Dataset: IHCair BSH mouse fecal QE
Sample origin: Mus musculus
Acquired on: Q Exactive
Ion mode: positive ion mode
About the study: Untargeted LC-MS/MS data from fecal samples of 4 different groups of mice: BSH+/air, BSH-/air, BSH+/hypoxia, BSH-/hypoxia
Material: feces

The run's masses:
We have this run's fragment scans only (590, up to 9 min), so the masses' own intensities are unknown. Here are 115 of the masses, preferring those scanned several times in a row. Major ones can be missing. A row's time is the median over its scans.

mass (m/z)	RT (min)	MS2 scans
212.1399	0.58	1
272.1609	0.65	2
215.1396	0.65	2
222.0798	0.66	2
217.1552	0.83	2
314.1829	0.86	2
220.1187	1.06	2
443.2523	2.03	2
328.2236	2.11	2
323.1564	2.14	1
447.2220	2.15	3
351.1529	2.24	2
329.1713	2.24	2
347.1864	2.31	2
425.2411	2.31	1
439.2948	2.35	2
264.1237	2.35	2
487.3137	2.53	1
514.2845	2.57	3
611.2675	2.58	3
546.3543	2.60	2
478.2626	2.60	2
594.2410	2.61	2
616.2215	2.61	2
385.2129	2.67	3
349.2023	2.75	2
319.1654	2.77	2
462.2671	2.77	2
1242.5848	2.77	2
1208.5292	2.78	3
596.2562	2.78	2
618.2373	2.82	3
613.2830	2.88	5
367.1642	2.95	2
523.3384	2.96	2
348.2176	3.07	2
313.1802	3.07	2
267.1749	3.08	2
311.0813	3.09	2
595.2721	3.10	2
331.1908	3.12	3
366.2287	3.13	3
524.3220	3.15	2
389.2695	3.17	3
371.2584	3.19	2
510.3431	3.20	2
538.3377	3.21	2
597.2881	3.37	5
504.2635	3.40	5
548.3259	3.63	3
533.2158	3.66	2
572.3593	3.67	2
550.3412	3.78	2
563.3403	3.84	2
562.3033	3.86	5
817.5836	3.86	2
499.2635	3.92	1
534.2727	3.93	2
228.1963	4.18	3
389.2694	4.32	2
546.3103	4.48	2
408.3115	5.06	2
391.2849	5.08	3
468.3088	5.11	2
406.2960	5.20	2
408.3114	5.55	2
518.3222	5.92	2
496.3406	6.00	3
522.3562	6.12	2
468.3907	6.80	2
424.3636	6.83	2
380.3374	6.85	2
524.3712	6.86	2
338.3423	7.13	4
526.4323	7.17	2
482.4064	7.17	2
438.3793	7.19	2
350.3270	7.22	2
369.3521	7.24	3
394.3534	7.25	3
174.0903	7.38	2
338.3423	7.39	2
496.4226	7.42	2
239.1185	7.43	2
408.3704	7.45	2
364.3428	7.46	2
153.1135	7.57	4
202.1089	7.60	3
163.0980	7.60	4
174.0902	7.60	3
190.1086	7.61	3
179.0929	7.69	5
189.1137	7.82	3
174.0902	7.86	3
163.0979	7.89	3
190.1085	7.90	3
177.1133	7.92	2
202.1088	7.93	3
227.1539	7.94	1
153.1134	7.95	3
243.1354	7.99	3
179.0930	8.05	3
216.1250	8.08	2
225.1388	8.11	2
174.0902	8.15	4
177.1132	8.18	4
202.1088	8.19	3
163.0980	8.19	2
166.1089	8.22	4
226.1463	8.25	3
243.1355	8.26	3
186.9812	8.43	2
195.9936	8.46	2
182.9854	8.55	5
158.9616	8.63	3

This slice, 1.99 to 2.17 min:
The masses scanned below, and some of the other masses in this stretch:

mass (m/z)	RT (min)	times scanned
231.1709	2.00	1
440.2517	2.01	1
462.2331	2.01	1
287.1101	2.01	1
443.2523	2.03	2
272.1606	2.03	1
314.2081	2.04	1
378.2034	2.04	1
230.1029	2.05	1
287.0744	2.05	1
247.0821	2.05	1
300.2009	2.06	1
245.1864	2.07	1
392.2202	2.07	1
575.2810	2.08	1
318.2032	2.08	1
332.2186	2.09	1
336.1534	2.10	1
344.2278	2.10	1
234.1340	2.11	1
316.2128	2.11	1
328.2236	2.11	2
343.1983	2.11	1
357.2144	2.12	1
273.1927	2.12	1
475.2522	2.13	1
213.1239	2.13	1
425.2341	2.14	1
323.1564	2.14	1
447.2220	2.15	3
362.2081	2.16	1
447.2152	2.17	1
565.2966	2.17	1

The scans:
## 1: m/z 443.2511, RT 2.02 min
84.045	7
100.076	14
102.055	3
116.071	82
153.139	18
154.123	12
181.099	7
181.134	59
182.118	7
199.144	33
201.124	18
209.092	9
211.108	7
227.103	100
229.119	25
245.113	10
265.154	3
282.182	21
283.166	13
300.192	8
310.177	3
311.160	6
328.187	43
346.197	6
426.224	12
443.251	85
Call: Ion C20H35N4O7+, likely [M+H]+ of C20H34N4O7; structure open. Likely class: Carboxylic acids and derivatives.
Peak assignments: 84.045 C4H6NO+ | 100.076 C5H10NO+ | 116.071 C5H10NO2+ | 153.139 C9H17N2+ | 154.123 C9H16NO+ | 181.134 C10H17N2O+ | 182.118 C10H16NO2+ | 199.144 C10H19N2O2+ | 201.124 C9H17N2O3+ | 209.092 C10H13N2O3+ | 211.108 C10H15N2O3+ | 227.103 C10H15N2O4+ | 229.119 C10H17N2O4+ | 245.113 C10H17N2O5+ | 282.182 C14H24N3O3+ | 283.166 C14H23N2O4+ | 300.192 C14H26N3O4+ | 311.160 C15H23N2O5+ | 328.187 C15H26N3O5+ | 346.197 C15H28N3O6+ (loss of C5H7NO) | 426.224 C20H32N3O7+ (loss of NH3) | 443.251 C20H35N4O7+ (precursor)

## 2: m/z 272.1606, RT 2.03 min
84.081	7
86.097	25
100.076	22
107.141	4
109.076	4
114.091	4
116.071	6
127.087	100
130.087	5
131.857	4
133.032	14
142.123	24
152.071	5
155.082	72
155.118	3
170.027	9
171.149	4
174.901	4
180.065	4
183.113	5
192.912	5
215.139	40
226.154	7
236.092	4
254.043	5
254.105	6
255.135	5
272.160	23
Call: [M+H]+ of C12H21N3O4; a weak lead is Gly-Pro-Val, CC(C)C(NC(=O)C1CCCN1C(=O)CN)C(=O)O or something close to it. Likely class: Polypeptides.
Peak assignments: 84.081 C5H10N+ | 86.097 C5H12N+ | 100.076 C5H10NO+ | 114.091 C6H12NO+ | 116.071 C5H10NO2+ | 127.087 C6H11N2O+ | 130.087 C6H12NO2+ | 142.123 C8H16NO+ | 152.071 C8H10NO2+ | 155.082 C7H11N2O2+ | 171.149 C9H19N2O+ | 180.065 C9H10NO3+ | 183.113 C9H15N2O2+ (loss of C3H7NO2) | 215.139 C10H19N2O3+ (loss of C2H3NO) | 226.154 C11H20N3O2+ (loss of CH2O2) | 255.135 C12H19N2O4+ (loss of NH3) | 272.160 C12H22N3O4+ (precursor)
Chance of each structure for C12H21N3O4 [M+H]+: Gly-Pro-Val, CC(C)C(NC(=O)C1CCCN1C(=O)CN)C(=O)O: 0.40 | something else: 0.60

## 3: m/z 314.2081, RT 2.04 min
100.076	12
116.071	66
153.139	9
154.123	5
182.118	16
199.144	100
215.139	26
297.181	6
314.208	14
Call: Ion C15H28N3O4+, likely [M+H]+ of C15H27N3O4; structure open. Likely class: Carboxylic acids and derivatives.
Peak assignments: 100.076 C5H10NO+ | 116.071 C5H10NO2+ | 153.139 C9H17N2+ | 154.123 C9H16NO+ | 182.118 C10H16NO2+ | 199.144 C10H19N2O2+ | 215.139 C10H19N2O3+ (loss of C5H9NO) | 297.181 C15H25N2O4+ (loss of NH3) | 314.208 C15H28N3O4+ (precursor)

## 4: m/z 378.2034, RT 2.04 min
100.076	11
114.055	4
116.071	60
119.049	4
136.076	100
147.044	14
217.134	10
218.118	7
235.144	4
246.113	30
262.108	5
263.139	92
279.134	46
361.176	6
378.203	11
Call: [M+H]+ of C19H27N3O5; a weak lead is Val-Tyr-Pro, CC(C)C(N)C(=O)NC(Cc1ccc(O)cc1)C(=O)N1CCCC1C(=O)O or something close to it. Likely class: Carboxylic acids and derivatives.
Peak assignments: 100.076 C5H10NO+ | 116.071 C5H10NO2+ | 119.049 C8H7O+ | 136.076 C8H10NO+ | 147.044 C9H7O2+ | 217.134 C13H17N2O+ | 218.118 C13H16NO2+ | 246.113 C14H16NO3+ | 262.108 C14H16NO4+ | 263.139 C14H19N2O3+ | 279.134 C14H19N2O4+ (loss of C5H9NO) | 361.176 C19H25N2O5+ (loss of NH3) | 378.203 C19H28N3O5+ (precursor)
Chance of each structure for C19H27N3O5 [M+H]+: Val-Tyr-Pro, CC(C)C(N)C(=O)NC(Cc1ccc(O)cc1)C(=O)N1CCCC1C(=O)O: 0.13 | NCCCCC(=O)NC(Cc1ccc(O)cc1)C(=O)N1CCCC1C(=O)O (in silico): 0.11 | Tyr-Val-Pro, CC(C)C(NC(=O)C(N)Cc1ccc(O)cc1)C(=O)N1CCCC1C(=O)O: 0.07 | something else: 0.69

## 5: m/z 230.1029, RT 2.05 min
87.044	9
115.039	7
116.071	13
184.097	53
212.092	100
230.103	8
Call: [M+H]+ of C10H15NO5, probably 1-(4-carboxybutanoyl)pyrrolidine-2-carboxylic acid, O=C(O)CCCC(=O)N1CCCC1C(=O)O. Likely class: Carboxylic acids and derivatives.
Peak assignments: 87.044 C4H7O2+ | 115.039 C5H7O3+ | 116.071 C5H10NO2+ | 184.097 C9H14NO3+ (loss of CH2O2) | 212.092 C10H14NO4+ (loss of H2O) | 230.103 C10H16NO5+ (precursor)
Chance of each structure for C10H15NO5 [M+H]+: 1-(4-carboxybutanoyl)pyrrolidine-2-carboxylic acid, O=C(O)CCCC(=O)N1CCCC1C(=O)O: 0.72 | 1-[(3R)-3-carboxybutanoyl]pyrrolidine-2-carboxylic acid, CC(CC(=O)N1CCCC1C(=O)O)C(=O)O: 0.03 | something else: 0.25

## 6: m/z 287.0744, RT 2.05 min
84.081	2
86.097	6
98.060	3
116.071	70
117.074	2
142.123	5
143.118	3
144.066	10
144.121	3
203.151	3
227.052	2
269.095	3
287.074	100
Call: Tentative composition C10H16NaO8+. Another ion of the same compound would help confirm this.

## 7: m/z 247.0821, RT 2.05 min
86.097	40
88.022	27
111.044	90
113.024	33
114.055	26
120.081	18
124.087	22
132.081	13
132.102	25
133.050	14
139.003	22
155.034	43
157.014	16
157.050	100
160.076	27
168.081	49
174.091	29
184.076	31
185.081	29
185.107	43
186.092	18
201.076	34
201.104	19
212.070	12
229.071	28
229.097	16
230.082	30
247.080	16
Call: Mass differences fit H2O to 229.071, CH2O2 to 201.076. Low-mass fragments fit 157.050 C7H9O4+, 157.014 C6H5O5+, 155.034 C7H7O4+, 133.050 C5H9O4+, 124.087 C6H10N3+, 120.081 C8H10N+, 114.055 C5H8NO2+, 113.024 C5H5O3+, 111.044 C6H7O2+. Often a marker: 120.081 (phenylalanine immonium); isomers are possible.

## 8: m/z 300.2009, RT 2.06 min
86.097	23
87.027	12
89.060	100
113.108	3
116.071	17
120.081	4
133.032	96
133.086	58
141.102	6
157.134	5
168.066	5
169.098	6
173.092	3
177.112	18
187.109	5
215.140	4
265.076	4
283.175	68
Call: Tentative composition C12H30NO7+. A better scan would help confirm this.
Peak assignments: 89.060 C4H9O2+ | 133.086 C6H13O3+ | 283.175 C12H27O7+ (loss of NH3)

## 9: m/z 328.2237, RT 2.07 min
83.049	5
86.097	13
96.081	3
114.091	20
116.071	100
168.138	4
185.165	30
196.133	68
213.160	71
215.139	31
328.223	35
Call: Ion C16H30N3O4+, likely [M+H]+ of C16H29N3O4; structure open. Likely class: Carboxylic acids and derivatives.
Peak assignments: 83.049 C5H7O+ | 86.097 C5H12N+ | 114.091 C6H12NO+ | 116.071 C5H10NO2+ | 168.138 C10H18NO+ | 185.165 C10H21N2O+ | 196.133 C11H18NO2+ | 213.160 C11H21N2O2+ | 215.139 C10H19N2O3+ | 328.223 C16H30N3O4+ (precursor)
Chance of each structure for C16H29N3O4 [M+H]+: CC(C)C(NC(=O)CCCCCN)C(=O)N1CCCC1C(=O)O (in silico): 0.07 | Leu-Val-Pro, CC(C)CC(N)C(=O)NC(C(=O)N1CCCC1C(=O)O)C(C)C: 0.04 | something else: 0.89

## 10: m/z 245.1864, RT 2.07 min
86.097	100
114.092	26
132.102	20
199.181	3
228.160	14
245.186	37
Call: Ion C12H25N2O3+, likely [M+H]+ of C12H24N2O3; structure open. Likely class: Carboxylic acids and derivatives.
Peak assignments: 86.097 C5H12N+ | 114.092 C6H12NO+ | 132.102 C6H14NO2+ | 228.160 C12H22NO3+ (loss of NH3) | 245.186 C12H25N2O3+ (precursor)
Chance of each structure for C12H24N2O3 [M+H]+: 2-(6-aminohexanoylamino)-4-methylpentanoic acid, CC(C)CC(NC(=O)CCCCCN)C(=O)O: 0.22 | 2-(6-aminohexanoylamino)-3-methylpentanoic acid, CCC(C)C(NC(=O)CCCCCN)C(=O)O: 0.08 | N-(6-aminohexanoyl)-6-aminohexanoic acid, NCCCCCC(=O)NCCCCCC(=O)O: 0.07 | something else: 0.63

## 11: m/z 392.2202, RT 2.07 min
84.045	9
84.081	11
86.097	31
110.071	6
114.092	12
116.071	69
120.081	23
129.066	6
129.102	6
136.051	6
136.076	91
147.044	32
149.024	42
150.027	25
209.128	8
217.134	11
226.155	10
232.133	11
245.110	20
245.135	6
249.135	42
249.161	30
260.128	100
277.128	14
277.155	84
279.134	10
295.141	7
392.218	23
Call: [M+H]+ of C20H29N3O5; a weak lead is Leu-Tyr-Pro, CC(C)CC(N)C(=O)NC(Cc1ccc(O)cc1)C(=O)N1CCCC1C(=O)O or something close to it. Likely class: Carboxylic acids and derivatives.
Peak assignments: 84.045 C4H6NO+ | 84.081 C5H10N+ | 86.097 C5H12N+ | 110.071 C5H8N3+ | 114.092 C6H12NO+ | 116.071 C5H10NO2+ | 120.081 C8H10N+ | 129.066 C5H9N2O2+ | 129.102 C6H13N2O+ | 136.051 C6H6N3O+ | 136.076 C8H10NO+ | 147.044 C9H7O2+ | 149.024 C8H5O3+ | 209.128 C11H17N2O2+ | 217.134 C13H17N2O+ | 226.155 C11H20N3O2+ | 232.133 C14H18NO2+ | 249.161 C14H21N2O2+ | 260.128 C15H18NO3+ | 277.155 C15H21N2O3+ | 279.134 C14H19N2O4+ | 392.218 C20H30N3O5+ (precursor)
Chance of each structure for C20H29N3O5 [M+H]+: Leu-Tyr-Pro, CC(C)CC(N)C(=O)NC(Cc1ccc(O)cc1)C(=O)N1CCCC1C(=O)O: 0.08 | Ile-Tyr-Pro, CCC(C)C(N)C(=O)NC(Cc1ccc(O)cc1)C(=O)N1CCCC1C(=O)O: 0.05 | Tyr-Ile-Pro, CCC(C)C(NC(=O)C(N)Cc1ccc(O)cc1)C(=O)N1CCCC1C(=O)O: 0.04 | Tyr-Leu-Pro, CC(C)CC(NC(=O)C(N)Cc1ccc(O)cc1)C(=O)N1CCCC1C(=O)O: 0.04 | NCCCCCC(=O)NC(Cc1ccc(O)cc1)C(=O)N1CCCC1C(=O)O (in silico): 0.03 | something else: 0.76

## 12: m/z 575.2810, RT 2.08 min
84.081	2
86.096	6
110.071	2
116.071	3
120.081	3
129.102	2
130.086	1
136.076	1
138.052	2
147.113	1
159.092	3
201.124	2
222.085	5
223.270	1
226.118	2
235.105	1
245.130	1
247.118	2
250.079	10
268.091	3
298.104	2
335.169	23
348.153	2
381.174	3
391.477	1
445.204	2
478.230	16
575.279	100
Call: Low-mass fragments fit 159.092 C10H11N2+, 147.113 C6H15N2O2+, 136.076 C8H10NO+, 129.102 C6H13N2O+, 120.081 C8H10N+, 116.071 C5H10NO2+, 110.071 C5H8N3+, 86.096 C5H12N+, 84.081 C5H10N+. Often a marker: 86.096 (leucine or isoleucine immonium); isomers are possible.

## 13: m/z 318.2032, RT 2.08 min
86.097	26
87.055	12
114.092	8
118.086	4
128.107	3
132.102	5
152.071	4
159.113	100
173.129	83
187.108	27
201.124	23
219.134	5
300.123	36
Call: Ion C14H28N3O5+, likely [M+H]+ of C14H27N3O5; structure open. Likely class: Carboxylic acids and derivatives.
Peak assignments: 86.097 C5H12N+ | 87.055 C3H7N2O+ | 114.092 C6H12NO+ | 132.102 C6H14NO2+ | 152.071 C8H10NO2+ | 159.113 C7H15N2O2+ | 173.129 C8H17N2O2+ | 187.108 C8H15N2O3+ | 201.124 C9H17N2O3+ | 219.134 C9H19N2O4+ (loss of C5H9NO)
Chance of each structure for C14H27N3O5 [M+H]+: Ser-Val-Ile, CCC(C)C(NC(=O)C(NC(=O)C(N)CO)C(C)C)C(=O)O: 0.14 | Ser-Val-Leu, CC(C)CC(NC(=O)C(NC(=O)C(N)CO)C(C)C)C(=O)O: 0.06 | Ser-Leu-Val, CC(C)CC(NC(=O)C(N)CO)C(=O)NC(C(=O)O)C(C)C: 0.05 | Ser-Ile-Val, CCC(C)C(NC(=O)C(N)CO)C(=O)NC(C(=O)O)C(C)C: 0.03 | something else: 0.72

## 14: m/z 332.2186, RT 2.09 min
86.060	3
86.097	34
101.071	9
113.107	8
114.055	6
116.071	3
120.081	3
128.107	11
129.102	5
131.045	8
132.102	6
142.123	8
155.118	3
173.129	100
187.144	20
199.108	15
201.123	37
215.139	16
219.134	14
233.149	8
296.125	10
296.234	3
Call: Ion C15H30N3O5+, likely [M+H]+ of C15H29N3O5; structure open.
Peak assignments: 86.097 C5H12N+ | 101.071 C4H9N2O+ | 113.107 C6H13N2+ | 114.055 C5H8NO2+ | 128.107 C7H14NO+ | 129.102 C6H13N2O+ | 131.045 C4H7N2O3+ | 132.102 C6H14NO2+ | 142.123 C8H16NO+ | 173.129 C8H17N2O2+ | 187.144 C9H19N2O2+ | 199.108 C9H15N2O3+ | 201.123 C9H17N2O3+ | 215.139 C10H19N2O3+ | 219.134 C9H19N2O4+ | 233.149 C10H21N2O4+ (loss of C5H9NO)
Chance of each structure for C15H29N3O5 [M+H]+: Thr-Val-Leu, CC(C)CC(NC(=O)C(NC(=O)C(N)C(C)O)C(C)C)C(=O)O: 0.20 | Thr-Val-Ile, CCC(C)C(NC(=O)C(NC(=O)C(N)C(C)O)C(C)C)C(=O)O: 0.14 | something else: 0.66

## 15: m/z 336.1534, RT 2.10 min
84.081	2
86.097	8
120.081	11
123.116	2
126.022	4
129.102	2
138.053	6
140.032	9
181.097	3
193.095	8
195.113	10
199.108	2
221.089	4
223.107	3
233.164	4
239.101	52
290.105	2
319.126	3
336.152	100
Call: Tentative composition C14H23N3NaO5+.
Peak assignments: 84.081 C5H10N+ | 86.097 C5H12N+ | 120.081 C8H10N+ | 138.053 C5H9NNaO2+ | 140.032 C4H7NNaO3+ | 181.097 C9H13N2O2+ | 193.095 C8H14N2NaO2+ | 195.113 C10H15N2O2+ | 223.107 C11H15N2O3+ | 239.101 C9H16N2NaO4+ (loss of C5H7NO) | 319.126 C14H20N2NaO5+ (loss of NH3) | 336.152 C14H23N3NaO5+ (precursor)
Chance of each structure for C14H23N3O5 [M+Na]+: Pro-Thr-Pro, CC(O)C(NC(=O)C1CCCN1)C(=O)N1CCCC1C(=O)O: 0.15 | something else: 0.85

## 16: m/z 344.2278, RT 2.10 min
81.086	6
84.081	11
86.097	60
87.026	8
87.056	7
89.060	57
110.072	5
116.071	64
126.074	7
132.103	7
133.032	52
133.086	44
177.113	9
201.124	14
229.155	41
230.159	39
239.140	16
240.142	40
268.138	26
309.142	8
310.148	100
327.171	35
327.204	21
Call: Composition C14H34NO8+; not identified further. A better scan would help confirm this.

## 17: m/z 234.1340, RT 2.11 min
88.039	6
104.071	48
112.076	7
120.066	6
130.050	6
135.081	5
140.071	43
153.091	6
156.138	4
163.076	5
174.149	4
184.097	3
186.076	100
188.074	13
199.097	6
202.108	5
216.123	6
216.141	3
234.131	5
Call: Ion C10H20NO5+, likely [M+H]+ of C10H19NO5; structure open. Likely class: Carboxylic acids and derivatives.
Peak assignments: 88.039 C3H6NO2+ | 104.071 C4H10NO2+ | 112.076 C6H10NO+ | 120.066 C4H10NO3+ | 130.050 C5H8NO3+ | 135.081 C9H11O+ | 140.071 C7H10NO2+ | 153.091 C9H13O2+ | 156.138 C9H18NO+ (loss of CH2O4) | 163.076 C10H11O2+ | 186.076 C8H12NO4+ | 199.097 C10H15O4+ (loss of H2O + NH3) | 202.108 C9H16NO4+ (loss of CH4O) | 216.123 C10H18NO4+ (loss of H2O)
Chance of each structure for C10H19NO5 [M+H]+: Hopantenic acid, CC(C)(CO)C(O)C(=O)NCCCC(=O)O: 0.26 | Methyl pantothenate, COC(=O)CCNC(=O)C(O)C(C)(C)CO: 0.06 | CC(CNC(=O)C(O)C(C)(C)CO)C(=O)O: 0.04 | something else: 0.64

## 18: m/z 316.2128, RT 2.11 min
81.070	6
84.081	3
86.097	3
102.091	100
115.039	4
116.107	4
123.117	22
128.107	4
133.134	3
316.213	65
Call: Ion C16H30NO5+, likely [M+H]+ of C16H29NO5; structure open. Likely class: Fatty Acyls.
Peak assignments: 81.070 C6H9+ | 102.091 C5H12NO+ | 115.039 C5H7O3+ | 123.117 C9H15+ | 316.213 C16H30NO5+ (precursor)
Chance of each structure for C16H29NO5 [M+H]+: COC(=O)CCC(=O)OCCN1C(C)(C)CC(O)CC1(C)C: 0.11 | CC1(C)CC(OC(=O)CCCC(=O)O)CC(C)(C)N1CCO (in silico): 0.03 | COC(=O)CCC(=O)OC1CC(C)(C)N(CCO)C(C)(C)C1 (in silico): 0.03 | something else: 0.83

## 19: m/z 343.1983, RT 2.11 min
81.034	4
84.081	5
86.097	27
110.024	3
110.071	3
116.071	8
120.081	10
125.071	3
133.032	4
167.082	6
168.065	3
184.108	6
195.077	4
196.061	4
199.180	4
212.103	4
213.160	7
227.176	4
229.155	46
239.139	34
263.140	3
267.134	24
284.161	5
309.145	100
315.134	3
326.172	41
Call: Tentative composition C15H27N4O5+.
Peak assignments: 84.081 C5H10N+ | 86.097 C5H12N+ | 116.071 C5H10NO2+ | 120.081 C8H10N+ | 167.082 C8H11N2O2+ | 184.108 C8H14N3O2+ | 195.077 C9H11N2O3+ | 196.061 C9H10NO4+ | 212.103 C9H14N3O3+ | 213.160 C11H21N2O2+ | 227.176 C12H23N2O2+ | 229.155 C11H21N2O3+ | 239.139 C12H19N2O3+ | 267.134 C13H19N2O4+ (loss of C2H8N2O) | 284.161 C13H22N3O4+ (loss of C2H5NO) | 326.172 C15H24N3O5+ (loss of NH3)

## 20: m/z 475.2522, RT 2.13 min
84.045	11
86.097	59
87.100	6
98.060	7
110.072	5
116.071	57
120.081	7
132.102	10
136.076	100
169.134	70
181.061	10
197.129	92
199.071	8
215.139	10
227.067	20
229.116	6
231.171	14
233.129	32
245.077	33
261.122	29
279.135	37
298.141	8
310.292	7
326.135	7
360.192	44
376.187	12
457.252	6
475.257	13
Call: Low-mass fragments fit 169.134 C9H17N2O+, 136.076 C8H10NO+, 132.102 C6H14NO2+, 120.081 C8H10N+, 116.071 C5H10NO2+, 98.060 C5H8NO+, 86.097 C5H12N+, 84.045 C4H6NO+. Often a marker: 136.076 (tyrosine immonium), 86.097 (leucine or isoleucine immonium); isomers are possible. Candidate ion formulas, none certain: C19H35N6O8+ 0.08.

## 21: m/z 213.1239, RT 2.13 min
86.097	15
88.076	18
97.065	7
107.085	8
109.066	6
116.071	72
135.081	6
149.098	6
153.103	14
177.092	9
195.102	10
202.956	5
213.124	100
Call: [M+H]+ of C10H16N2O3; a weak lead is Pro-Pro, O=C(O)C1CCCN1C(=O)C1CCCN1 or something close to it. Likely class: Carboxylic acids and derivatives.
Peak assignments: 86.097 C5H12N+ | 88.076 C4H10NO+ | 97.065 C6H9O+ | 107.085 C8H11+ | 116.071 C5H10NO2+ (loss of C5H7NO) | 135.081 C9H11O+ (loss of CH6N2O2) | 153.103 C8H13N2O+ (loss of C2H4O2) | 213.124 C10H17N2O3+ (precursor)

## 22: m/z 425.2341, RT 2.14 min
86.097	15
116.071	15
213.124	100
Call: The ion at 213.124 would be the monomer if this is a proton-bound dimer. Low-mass fragments fit 116.071 C5H10NO2+, 86.097 C5H12N+.

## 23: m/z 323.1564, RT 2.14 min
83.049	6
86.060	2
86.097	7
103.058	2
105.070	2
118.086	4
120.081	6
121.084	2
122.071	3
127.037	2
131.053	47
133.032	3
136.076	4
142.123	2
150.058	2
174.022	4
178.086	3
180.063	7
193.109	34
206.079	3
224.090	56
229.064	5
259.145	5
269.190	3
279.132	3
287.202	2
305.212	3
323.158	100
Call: Tentative composition C14H24N2NaO5+.
Peak assignments: 83.049 C5H7O+ | 86.060 C4H8NO+ | 86.097 C5H12N+ | 105.070 C8H9+ | 118.086 C5H12NO2+ | 120.081 C8H10N+ | 127.037 C4H8NaO3+ | 136.076 C8H10NO+ | 178.086 C10H12NO2+ | 180.063 C7H11NNaO3+ | 206.079 C9H13NNaO3+ | 224.090 C9H15NNaO4+ (loss of C5H9NO) | 279.132 C12H20N2NaO4+ (loss of C2H4O) | 323.158 C14H24N2NaO5+ (precursor)

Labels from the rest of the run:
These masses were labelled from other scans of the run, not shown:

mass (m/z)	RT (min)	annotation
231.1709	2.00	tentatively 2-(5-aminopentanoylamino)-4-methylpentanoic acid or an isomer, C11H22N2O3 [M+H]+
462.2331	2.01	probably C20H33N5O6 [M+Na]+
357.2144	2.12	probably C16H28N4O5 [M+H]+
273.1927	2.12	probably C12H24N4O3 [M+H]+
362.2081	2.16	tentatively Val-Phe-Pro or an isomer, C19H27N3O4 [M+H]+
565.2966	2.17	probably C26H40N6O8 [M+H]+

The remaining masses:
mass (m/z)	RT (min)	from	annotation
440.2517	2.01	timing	probably [M+H]+ of the molecule that gives 462.2331 (C20H33N5O6)
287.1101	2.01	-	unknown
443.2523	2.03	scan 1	probably C20H34N4O7 [M+H]+
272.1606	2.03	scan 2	tentatively Gly-Pro-Val or an isomer, C12H21N3O4 [M+H]+
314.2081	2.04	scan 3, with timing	probably [M+H-H2O]+ of the molecule that gives 332.2186 (C15H29N3O5)
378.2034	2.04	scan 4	tentatively Val-Tyr-Pro or an isomer, C19H27N3O5 [M+H]+
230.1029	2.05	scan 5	likely 1-(4-carboxybutanoyl)pyrrolidine-2-carboxylic acid, C10H15NO5 [M+H]+
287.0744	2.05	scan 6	tentatively C10H16NaO8+
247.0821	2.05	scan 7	unknown
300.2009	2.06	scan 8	tentatively C12H30NO7+
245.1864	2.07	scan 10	probably C12H24N2O3 [M+H]+
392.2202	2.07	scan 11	tentatively Leu-Tyr-Pro or an isomer, C20H29N3O5 [M+H]+
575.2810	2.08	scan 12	unknown
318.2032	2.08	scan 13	probably C14H27N3O5 [M+H]+
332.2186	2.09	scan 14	probably C15H29N3O5 [M+H]+
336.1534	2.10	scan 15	tentatively C14H23N3NaO5+
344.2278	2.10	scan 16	probably C14H34NO8+
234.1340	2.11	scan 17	probably C10H19NO5 [M+H]+
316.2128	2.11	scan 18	probably C16H29NO5 [M+H]+
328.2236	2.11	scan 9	probably C16H29N3O4 [M+H]+
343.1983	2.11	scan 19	tentatively C15H27N4O5+
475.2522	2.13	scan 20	unknown
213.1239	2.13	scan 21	tentatively Pro-Pro or an isomer, C10H16N2O3 [M+H]+
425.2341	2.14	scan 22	unknown
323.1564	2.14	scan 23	tentatively C14H24N2NaO5+
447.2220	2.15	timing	probably [2M+Na]+ of the molecule that gives 213.1239 (tentatively Pro-Pro or an isomer)
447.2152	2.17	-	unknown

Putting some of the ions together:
- At 2.01 min, 2 masses probably come from one molecule, C20H33N5O6: 462.2331 [M+Na]+ and 440.2517 [M+H]+.
- At 2.09 min, 2 masses probably come from one molecule, C15H29N3O5: 332.2186 [M+H]+ and 314.2081 [M+H-H2O]+.
- At 2.13 min, 2 masses probably come from one molecule, tentatively Pro-Pro or an isomer (C10H16N2O3): 213.1239 [M+H]+ and 447.2220 [2M+Na]+.